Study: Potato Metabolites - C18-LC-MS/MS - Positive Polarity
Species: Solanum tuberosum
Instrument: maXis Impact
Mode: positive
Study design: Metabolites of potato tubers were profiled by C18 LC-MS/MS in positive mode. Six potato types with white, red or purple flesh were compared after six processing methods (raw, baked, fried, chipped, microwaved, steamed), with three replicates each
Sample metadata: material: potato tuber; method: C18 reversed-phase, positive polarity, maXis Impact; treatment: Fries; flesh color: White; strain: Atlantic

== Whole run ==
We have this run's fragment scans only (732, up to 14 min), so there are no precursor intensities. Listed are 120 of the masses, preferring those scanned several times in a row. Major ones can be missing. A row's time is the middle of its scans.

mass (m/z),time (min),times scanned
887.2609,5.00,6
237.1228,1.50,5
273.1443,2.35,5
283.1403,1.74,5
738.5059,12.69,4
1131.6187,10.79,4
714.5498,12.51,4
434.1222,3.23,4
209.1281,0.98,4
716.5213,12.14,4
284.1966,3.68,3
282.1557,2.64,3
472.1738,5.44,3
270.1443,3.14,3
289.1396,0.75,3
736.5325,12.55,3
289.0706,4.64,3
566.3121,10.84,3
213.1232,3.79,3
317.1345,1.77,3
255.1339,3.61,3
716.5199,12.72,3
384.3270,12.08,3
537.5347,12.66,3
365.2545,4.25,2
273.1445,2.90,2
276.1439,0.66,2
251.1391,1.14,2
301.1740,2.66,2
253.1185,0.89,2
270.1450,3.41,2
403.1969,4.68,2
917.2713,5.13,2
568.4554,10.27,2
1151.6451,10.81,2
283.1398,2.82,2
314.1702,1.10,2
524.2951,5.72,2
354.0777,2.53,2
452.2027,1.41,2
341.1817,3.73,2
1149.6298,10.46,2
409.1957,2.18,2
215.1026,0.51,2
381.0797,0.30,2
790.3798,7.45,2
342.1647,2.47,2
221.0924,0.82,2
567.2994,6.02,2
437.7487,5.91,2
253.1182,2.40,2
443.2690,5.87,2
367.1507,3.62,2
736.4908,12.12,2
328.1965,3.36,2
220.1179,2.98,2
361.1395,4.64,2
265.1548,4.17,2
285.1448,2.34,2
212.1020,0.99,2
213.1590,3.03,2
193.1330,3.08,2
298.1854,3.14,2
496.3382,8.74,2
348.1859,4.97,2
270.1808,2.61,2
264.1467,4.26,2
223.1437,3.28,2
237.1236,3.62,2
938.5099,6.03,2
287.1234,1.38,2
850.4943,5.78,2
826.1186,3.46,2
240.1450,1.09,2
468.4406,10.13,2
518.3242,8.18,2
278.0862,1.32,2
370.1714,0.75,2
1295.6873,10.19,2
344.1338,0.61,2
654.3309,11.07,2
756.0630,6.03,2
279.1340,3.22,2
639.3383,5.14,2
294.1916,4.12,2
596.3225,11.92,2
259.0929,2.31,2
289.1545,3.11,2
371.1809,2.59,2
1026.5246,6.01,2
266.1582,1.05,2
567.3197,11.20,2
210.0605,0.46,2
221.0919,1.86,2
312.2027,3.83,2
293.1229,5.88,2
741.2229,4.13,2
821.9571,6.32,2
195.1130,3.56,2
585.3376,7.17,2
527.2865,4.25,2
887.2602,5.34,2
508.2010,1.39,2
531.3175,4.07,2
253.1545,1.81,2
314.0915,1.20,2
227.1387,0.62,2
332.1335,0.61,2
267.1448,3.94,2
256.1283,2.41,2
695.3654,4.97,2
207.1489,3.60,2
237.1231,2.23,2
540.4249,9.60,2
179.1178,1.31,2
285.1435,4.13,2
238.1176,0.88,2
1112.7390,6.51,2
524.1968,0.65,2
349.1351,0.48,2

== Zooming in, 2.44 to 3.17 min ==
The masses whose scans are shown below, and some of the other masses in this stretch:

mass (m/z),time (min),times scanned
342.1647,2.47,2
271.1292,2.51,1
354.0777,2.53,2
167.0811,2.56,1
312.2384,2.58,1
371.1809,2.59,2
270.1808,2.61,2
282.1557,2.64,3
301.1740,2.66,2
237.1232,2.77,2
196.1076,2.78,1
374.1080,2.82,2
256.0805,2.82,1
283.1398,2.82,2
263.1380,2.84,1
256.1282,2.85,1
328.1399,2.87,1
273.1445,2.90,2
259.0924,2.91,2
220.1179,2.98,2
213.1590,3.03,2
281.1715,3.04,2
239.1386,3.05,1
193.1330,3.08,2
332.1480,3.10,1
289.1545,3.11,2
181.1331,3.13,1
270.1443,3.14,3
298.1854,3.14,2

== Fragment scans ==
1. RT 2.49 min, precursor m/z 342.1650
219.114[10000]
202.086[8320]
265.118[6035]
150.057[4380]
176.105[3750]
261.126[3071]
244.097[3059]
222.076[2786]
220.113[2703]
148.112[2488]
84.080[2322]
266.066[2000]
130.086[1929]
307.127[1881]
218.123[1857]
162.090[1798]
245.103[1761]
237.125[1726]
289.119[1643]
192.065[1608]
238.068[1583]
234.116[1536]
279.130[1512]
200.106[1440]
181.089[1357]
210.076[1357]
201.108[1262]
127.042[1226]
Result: Ion formula probably C15H24N3O6+.
Peak formulas, by exact mass: 307.127 C15H19N2O5+ loss of H2O + NH3; 289.119 C15H17N2O4+ loss of 2 H2O + NH3; 265.118 C13H17N2O4+ loss of C2H7NO2; 245.103 C11H17O6+ loss of C4H7N3; 244.097 C14H14NO3+; 237.125 C12H17N2O3+ loss of C3H7NO3; 222.076 C11H12NO4+ loss of C4H12N2O2; 219.114 C12H15N2O2+ loss of C3H9NO4; 210.076 C10H12NO4+ loss of C5H12N2O2; 202.086 C12H12NO2+; 200.106 C13H14NO+; 192.065 C10H10NO3+ loss of C5H14N2O3; 181.089 C13H11N+•; 148.112 C10H14N+ loss of C5H10N2O6; 130.086 C6H12NO2+; 127.042 C9H5N+•; 84.080 C5H10N+

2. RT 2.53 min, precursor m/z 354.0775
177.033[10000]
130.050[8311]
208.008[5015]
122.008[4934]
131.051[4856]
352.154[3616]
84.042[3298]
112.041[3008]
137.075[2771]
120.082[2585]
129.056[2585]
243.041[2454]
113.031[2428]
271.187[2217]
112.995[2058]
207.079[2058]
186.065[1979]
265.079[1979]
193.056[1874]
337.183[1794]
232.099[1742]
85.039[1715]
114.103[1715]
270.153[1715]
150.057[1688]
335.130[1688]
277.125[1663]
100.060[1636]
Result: By mass alone: 130.050 C5H8NO3+, 120.082 C8H10N+, 85.039 C3H5N2O+. Formula: undetermined. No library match.

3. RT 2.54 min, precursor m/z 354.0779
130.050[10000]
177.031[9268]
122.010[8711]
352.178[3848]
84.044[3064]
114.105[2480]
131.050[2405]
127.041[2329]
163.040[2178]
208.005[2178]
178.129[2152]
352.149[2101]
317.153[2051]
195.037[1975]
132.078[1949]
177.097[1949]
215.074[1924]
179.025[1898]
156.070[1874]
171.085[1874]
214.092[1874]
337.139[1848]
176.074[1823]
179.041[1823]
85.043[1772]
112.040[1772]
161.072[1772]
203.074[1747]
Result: By mass alone: 130.050 C5H8NO3+, 112.040 C5H6NO2+, 84.044 C4H6NO+. Formula: undetermined. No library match.

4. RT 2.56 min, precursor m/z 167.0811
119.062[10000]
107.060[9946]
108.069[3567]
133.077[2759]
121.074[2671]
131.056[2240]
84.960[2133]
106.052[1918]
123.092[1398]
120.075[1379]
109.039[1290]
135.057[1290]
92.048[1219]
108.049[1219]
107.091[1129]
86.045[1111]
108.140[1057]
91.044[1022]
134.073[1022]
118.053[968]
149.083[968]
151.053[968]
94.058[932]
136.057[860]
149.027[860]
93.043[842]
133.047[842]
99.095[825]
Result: Ion C8H11N2O2+, likely [M+H]+ of C8H10N2O2; structure open.
Chance of each structure for C8H10N2O2 [M+H]+: 5,7,8,9-tetrahydrooxepino[3,4-b]pyrazin-8-ol, OC1COCc2nccnc2C1 (38%); 1-hydroxy-3,4-dihydro-2H-quinoxalin-2-ol, OC1CNc2ccccc2N1O (5%); [(7S)-7,8-dihydro-5H-pyrano[3,4-b]pyrazin-7-yl]methanol, OCC1Cc2nccnc2CO1 (4%); none of these (53%)
Peak formulas, by exact mass: 123.092 C7H11N2+ loss of CO2; 119.062 C7H7N2+ loss of CH4O2; 109.039 C5H5N2O+ loss of C3H6O; 107.060 C6H7N2+ loss of C2H4O2; 106.052 C6H6N2+•; 92.048 C6H6N+ loss of C2H5NO2

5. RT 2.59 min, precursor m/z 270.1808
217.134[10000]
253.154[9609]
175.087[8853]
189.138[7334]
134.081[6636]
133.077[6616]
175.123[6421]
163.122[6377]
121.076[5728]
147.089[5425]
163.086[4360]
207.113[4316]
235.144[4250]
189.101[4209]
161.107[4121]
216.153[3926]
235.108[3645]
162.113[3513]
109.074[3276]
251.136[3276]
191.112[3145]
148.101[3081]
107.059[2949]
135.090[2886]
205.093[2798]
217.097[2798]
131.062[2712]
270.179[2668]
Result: Ion formula probably C13H24N3O3+.
Peak formulas, by exact mass: 270.179 precursor; 253.154 C13H21N2O3+ loss of NH3; 235.144 C13H19N2O2+ loss of H2O + NH3; 217.134 C13H17N2O+ loss of 2 H2O + NH3; 207.113 C11H15N2O2+; 189.138 C12H17N2+; 189.101 C11H13N2O+; 175.123 C11H15N2+; 175.087 C10H11N2O+; 163.122 C10H15N2+ loss of C3H9NO3; 162.113 C7H16NO3+ loss of C6H8N2; 161.107 C10H13N2+; 134.081 C5H12NO3+ loss of C8H12N2; 121.076 C7H9N2+ loss of C6H15NO3; 107.059 C6H7N2+ loss of C7H17NO3

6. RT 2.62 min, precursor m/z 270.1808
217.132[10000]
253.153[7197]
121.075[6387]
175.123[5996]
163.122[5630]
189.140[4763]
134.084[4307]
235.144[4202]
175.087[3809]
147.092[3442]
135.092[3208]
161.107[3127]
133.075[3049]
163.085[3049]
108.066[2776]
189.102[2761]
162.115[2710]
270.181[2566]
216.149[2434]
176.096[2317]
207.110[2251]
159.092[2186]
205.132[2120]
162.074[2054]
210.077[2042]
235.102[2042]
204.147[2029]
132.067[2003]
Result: Ion formula probably C13H24N3O3+.
Peak formulas, by exact mass: 270.181 precursor; 253.153 C13H21N2O3+ loss of NH3; 235.144 C13H19N2O2+ loss of H2O + NH3; 217.132 C13H17N2O+ loss of 2 H2O + NH3; 216.149 C13H18N3+ loss of 3 H2O; 189.140 C12H17N2+; 189.102 C11H13N2O+; 175.123 C11H15N2+; 175.087 C10H11N2O+; 163.122 C10H15N2+ loss of C3H9NO3; 162.115 C10H14N2+•; 161.107 C10H13N2+; 159.092 C10H11N2+; 147.092 C9H11N2+; 135.092 C8H11N2+ loss of C5H13NO3; 134.084 C8H10N2+•; 133.075 C8H9N2+; 132.067 C8H8N2+•; 121.075 C7H9N2+ loss of C6H15NO3; 108.066 C3H10NO3+ loss of C10H14N2

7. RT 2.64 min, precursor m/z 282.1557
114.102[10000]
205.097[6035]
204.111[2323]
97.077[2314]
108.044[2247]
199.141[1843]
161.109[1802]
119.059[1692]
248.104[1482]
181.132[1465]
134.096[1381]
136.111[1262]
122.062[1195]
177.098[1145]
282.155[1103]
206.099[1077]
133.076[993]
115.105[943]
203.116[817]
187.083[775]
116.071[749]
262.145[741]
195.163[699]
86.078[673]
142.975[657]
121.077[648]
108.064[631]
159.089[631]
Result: By mass alone: 134.096 C9H12N+, 116.071 C5H10NO2+, 97.077 C5H9N2+. Candidate ion formulas, none certain: C12H20N5O3+, score 0.15. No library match.

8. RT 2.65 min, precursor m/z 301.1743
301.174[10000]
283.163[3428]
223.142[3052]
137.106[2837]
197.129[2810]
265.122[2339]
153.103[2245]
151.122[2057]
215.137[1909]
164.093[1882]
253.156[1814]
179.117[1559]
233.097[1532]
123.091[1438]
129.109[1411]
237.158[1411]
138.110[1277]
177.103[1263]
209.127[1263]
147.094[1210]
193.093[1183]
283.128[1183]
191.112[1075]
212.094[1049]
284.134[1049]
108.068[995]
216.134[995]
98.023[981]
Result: Neutral losses: H2O to 283.163, CH2O2 + H2O to 237.158. By mass alone: 153.103 C8H13N2O+, 98.023 C4H4NO2+. Formula: undetermined. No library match.

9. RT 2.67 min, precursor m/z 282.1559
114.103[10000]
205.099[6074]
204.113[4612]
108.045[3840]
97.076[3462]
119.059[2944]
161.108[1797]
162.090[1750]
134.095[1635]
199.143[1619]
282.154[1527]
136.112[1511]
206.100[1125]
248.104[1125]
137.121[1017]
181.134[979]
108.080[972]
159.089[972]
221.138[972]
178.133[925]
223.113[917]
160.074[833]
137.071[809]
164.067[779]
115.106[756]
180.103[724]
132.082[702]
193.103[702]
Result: By mass alone: 136.112 C9H14N+, 108.080 C7H10N+, 97.076 C5H9N2+. Formula: undetermined. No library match.

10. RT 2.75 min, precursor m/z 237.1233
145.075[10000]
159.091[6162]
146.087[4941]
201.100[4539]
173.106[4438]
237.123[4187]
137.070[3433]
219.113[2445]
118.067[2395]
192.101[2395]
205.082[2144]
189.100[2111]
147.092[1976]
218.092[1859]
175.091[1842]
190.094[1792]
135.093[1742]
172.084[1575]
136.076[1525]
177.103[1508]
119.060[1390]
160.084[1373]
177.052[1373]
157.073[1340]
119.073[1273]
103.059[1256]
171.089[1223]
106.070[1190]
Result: Ion C12H17N2O3+, likely [M+H]+ of C12H16N2O3; structure open.

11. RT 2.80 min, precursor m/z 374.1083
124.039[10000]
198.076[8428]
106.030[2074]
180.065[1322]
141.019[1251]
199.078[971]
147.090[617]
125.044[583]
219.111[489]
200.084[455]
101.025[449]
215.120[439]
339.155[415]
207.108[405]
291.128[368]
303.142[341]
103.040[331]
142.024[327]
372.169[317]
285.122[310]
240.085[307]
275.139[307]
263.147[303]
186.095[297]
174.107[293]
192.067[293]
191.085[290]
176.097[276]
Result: Ion C15H20NO10+, likely [M+H]+ of C15H19NO10; structure open. Class: Organooxygen compounds.
Chance of each structure for C15H19NO10 [M+H]+: O=C(OCC(O)COC1OC(C(=O)O)C(O)C(O)C1O)c1cccnc1 (in silico) (15%); O=C(OCC(CO)OC1OC(C(=O)O)C(O)C(O)C1O)c1cccnc1 (in silico) (6%); none of these (79%)
Peak formulas, by exact mass: 198.076 C9H12NO4+ loss of C6H8O6; 180.065 C9H10NO3+ loss of C6H10O7; 141.019 C6H5O4+; 124.039 C6H6NO2+

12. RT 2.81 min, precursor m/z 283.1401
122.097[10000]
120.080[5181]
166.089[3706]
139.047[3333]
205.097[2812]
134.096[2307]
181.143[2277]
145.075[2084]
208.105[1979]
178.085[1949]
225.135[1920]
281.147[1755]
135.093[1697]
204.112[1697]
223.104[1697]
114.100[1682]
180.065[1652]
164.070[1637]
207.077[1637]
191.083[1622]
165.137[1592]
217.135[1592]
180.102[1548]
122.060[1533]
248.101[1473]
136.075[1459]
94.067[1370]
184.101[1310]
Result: Neutral losses: H2O + NH3 to 248.101. By mass alone: 122.097 C8H12N+, 120.080 C8H10N+. Formula: undetermined. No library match.

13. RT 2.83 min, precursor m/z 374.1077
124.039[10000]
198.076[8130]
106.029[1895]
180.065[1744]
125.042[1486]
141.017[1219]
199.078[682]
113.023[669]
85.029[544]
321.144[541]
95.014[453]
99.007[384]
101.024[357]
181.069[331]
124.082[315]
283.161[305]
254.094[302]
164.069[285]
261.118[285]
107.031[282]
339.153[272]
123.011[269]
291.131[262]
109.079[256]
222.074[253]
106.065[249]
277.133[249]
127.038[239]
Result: Ion C15H20NO10+, likely [M+H]+ of C15H19NO10; structure open. Class: Organooxygen compounds.
Chance of each structure for C15H19NO10 [M+H]+: O=C(OCC(O)COC1OC(C(=O)O)C(O)C(O)C1O)c1cccnc1 (in silico) (15%); O=C(OCC(CO)OC1OC(C(=O)O)C(O)C(O)C1O)c1cccnc1 (in silico) (6%); none of these (79%)
Peak formulas, by exact mass: 198.076 C9H12NO4+ loss of C6H8O6; 180.065 C9H10NO3+ loss of C6H10O7; 141.017 C6H5O4+; 124.039 C6H6NO2+; 113.023 C5H5O3+; 106.029 C6H4NO+; 95.014 C5H3O2+; 85.029 C4H5O2+

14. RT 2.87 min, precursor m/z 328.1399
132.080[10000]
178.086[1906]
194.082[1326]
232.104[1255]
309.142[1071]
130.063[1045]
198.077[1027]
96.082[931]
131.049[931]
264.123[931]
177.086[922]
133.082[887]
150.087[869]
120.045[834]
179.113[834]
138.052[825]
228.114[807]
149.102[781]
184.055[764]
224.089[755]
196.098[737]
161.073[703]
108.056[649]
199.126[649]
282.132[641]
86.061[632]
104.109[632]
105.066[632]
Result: By mass alone: 132.080 C9H10N+, 96.082 C6H10N+. Formula: undetermined. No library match.

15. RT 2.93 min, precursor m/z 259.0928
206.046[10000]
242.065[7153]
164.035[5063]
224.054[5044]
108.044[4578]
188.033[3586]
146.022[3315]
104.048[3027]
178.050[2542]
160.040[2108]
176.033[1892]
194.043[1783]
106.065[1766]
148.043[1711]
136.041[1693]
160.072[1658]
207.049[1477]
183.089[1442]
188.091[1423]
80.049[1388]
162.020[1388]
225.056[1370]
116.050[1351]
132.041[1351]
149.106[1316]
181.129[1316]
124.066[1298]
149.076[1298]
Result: Ion C10H15N2O6+, likely [M+NH4]+ of C10H11NO6; structure open.
Peak formulas, by exact mass: 242.065 C10H12NO6+ loss of NH3; 224.054 C10H10NO5+ loss of H2O + NH3; 206.046 C10H8NO4+ loss of 2 H2O + NH3; 188.091 C8H14NO4+ loss of C2HNO2; 188.033 C10H6NO3+; 183.089 C9H13NO3+•; 178.050 C9H8NO3+; 164.035 C8H6NO3+; 160.040 C9H6NO2+; 116.050 C8H6N+; 108.044 C6H6NO+ loss of C4H9NO5; 106.065 C7H8N+ loss of C3H7NO6; 80.049 C5H6N+ loss of C5H9NO6

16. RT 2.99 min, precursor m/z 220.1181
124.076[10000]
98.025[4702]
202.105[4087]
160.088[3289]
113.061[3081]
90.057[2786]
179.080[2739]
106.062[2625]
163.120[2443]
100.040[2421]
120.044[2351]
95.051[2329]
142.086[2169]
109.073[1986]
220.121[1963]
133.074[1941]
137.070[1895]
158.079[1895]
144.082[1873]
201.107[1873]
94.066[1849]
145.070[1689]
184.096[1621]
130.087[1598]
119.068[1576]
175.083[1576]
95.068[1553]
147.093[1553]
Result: Ion formula probably C9H18NO5+.

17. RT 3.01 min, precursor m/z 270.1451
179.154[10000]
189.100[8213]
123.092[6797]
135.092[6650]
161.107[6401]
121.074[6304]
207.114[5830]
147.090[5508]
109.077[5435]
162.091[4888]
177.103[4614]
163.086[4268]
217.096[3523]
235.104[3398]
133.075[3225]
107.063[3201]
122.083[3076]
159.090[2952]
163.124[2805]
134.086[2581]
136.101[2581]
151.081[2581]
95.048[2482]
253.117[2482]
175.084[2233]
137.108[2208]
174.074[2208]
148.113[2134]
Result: Ion formula probably C12H20N3O4+. A better scan would help confirm this.
Peak formulas, by exact mass: 253.117 C12H17N2O4+ loss of NH3; 217.096 C12H13N2O2+ loss of 2 H2O + NH3; 179.154 C11H19N2+ loss of CHNO4; 177.103 C10H13N2O+ loss of C2H7NO3; 163.086 C9H11N2O+ loss of C3H9NO3; 162.091 C10H12NO+ loss of C2H8N2O3; 161.107 C10H13N2+ loss of C2H7NO4; 147.090 C9H11N2+ loss of C3H9NO4; 137.108 C8H13N2+ loss of C4H7NO4; 135.092 C8H11N2+ loss of C4H9NO4; 133.075 C8H9N2+ loss of C4H11NO4; 123.092 C7H11N2+ loss of C5H9NO4; 122.083 C7H10N2+•; 95.048 C4H5N3+•

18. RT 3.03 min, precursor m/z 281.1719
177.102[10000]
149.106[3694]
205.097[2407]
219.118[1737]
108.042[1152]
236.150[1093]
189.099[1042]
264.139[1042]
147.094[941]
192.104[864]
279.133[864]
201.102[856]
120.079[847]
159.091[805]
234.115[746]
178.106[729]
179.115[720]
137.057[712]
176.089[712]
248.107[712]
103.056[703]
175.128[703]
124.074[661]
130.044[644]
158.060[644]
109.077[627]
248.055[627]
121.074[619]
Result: Neutral losses: CH3NO to 236.150. Formula: undetermined. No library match.

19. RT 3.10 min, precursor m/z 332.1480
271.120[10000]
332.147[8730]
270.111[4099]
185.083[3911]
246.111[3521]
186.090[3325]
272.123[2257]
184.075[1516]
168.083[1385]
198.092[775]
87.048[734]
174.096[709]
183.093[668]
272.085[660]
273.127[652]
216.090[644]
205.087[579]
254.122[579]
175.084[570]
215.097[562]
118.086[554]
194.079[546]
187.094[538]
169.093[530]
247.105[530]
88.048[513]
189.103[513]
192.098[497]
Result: Composition C18H22NO5+; not identified further.
Peak formulas, by exact mass: 332.147 precursor; 271.120 C16H17NO3+•; 270.111 C16H16NO3+ loss of C2H6O2; 246.111 C14H16NO3+ loss of C4H6O2; 205.087 C12H13O3+ loss of C6H9NO2; 198.092 C13H12NO+ loss of C5H10O4; 186.090 C12H12NO+ loss of C6H10O4; 185.083 C12H11NO+•; 184.075 C12H10NO+ loss of C6H12O4; 118.086 C5H12NO2+

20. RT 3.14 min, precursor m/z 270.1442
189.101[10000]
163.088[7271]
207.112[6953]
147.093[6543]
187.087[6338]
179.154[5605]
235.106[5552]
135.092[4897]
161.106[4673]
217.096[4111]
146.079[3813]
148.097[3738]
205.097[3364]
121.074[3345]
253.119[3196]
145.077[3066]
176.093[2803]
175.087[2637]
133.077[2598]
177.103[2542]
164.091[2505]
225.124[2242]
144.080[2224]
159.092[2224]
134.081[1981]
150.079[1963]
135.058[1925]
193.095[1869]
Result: Composition C12H20N3O4+; not identified further.
Peak formulas, by exact mass: 253.119 C12H17N2O4+ loss of NH3; 235.106 C12H15N2O3+ loss of H2O + NH3; 225.124 C11H17N2O3+ loss of CH3NO; 217.096 C12H13N2O2+ loss of 2 H2O + NH3; 207.112 C11H15N2O2+ loss of CH5NO2; 205.097 C11H13N2O2+; 189.101 C11H13N2O+; 187.087 C11H11N2O+; 179.154 C11H19N2+ loss of CHNO4; 177.103 C10H13N2O+ loss of C2H7NO3; 176.093 C10H12N2O+•; 175.087 C10H11N2O+; 161.106 C10H13N2+ loss of C2H7NO4; 159.092 C10H11N2+; 150.079 C8H10N2O+•; 148.097 C6H14NO3+ loss of C6H6N2O; 147.093 C9H11N2+ loss of C3H9NO4; 145.077 C9H9N2+; 144.080 C10H10N+; 135.092 C8H11N2+ loss of C4H9NO4; 134.081 C5H12NO3+ loss of C7H8N2O

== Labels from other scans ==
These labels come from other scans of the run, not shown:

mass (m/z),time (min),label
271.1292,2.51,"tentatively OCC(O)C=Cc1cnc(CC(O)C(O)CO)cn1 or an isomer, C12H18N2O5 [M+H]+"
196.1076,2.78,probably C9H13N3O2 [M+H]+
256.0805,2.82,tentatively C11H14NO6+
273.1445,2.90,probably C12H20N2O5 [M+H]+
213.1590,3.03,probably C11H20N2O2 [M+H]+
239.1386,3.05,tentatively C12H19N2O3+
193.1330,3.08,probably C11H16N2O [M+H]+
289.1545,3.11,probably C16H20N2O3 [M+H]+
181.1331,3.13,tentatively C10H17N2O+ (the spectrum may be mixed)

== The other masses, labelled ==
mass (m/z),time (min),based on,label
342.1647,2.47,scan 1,tentatively C15H24N3O6+
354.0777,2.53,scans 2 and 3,no label
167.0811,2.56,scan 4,probably C8H10N2O2 [M+H]+
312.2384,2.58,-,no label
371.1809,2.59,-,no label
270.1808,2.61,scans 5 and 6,tentatively C13H24N3O3+
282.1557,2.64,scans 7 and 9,no label
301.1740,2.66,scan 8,no label
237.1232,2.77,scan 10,probably C12H16N2O3 [M+H]+
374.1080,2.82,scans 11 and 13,probably C15H19NO10 [M+H]+
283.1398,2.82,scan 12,no label
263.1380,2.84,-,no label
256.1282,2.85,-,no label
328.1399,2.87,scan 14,no label
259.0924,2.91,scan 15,probably C10H11NO6 [M+NH4]+
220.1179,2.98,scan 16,tentatively C9H18NO5+
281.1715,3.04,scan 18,no label
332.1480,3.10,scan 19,C18H22NO5+
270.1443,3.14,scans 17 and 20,tentatively C12H20N3O4+
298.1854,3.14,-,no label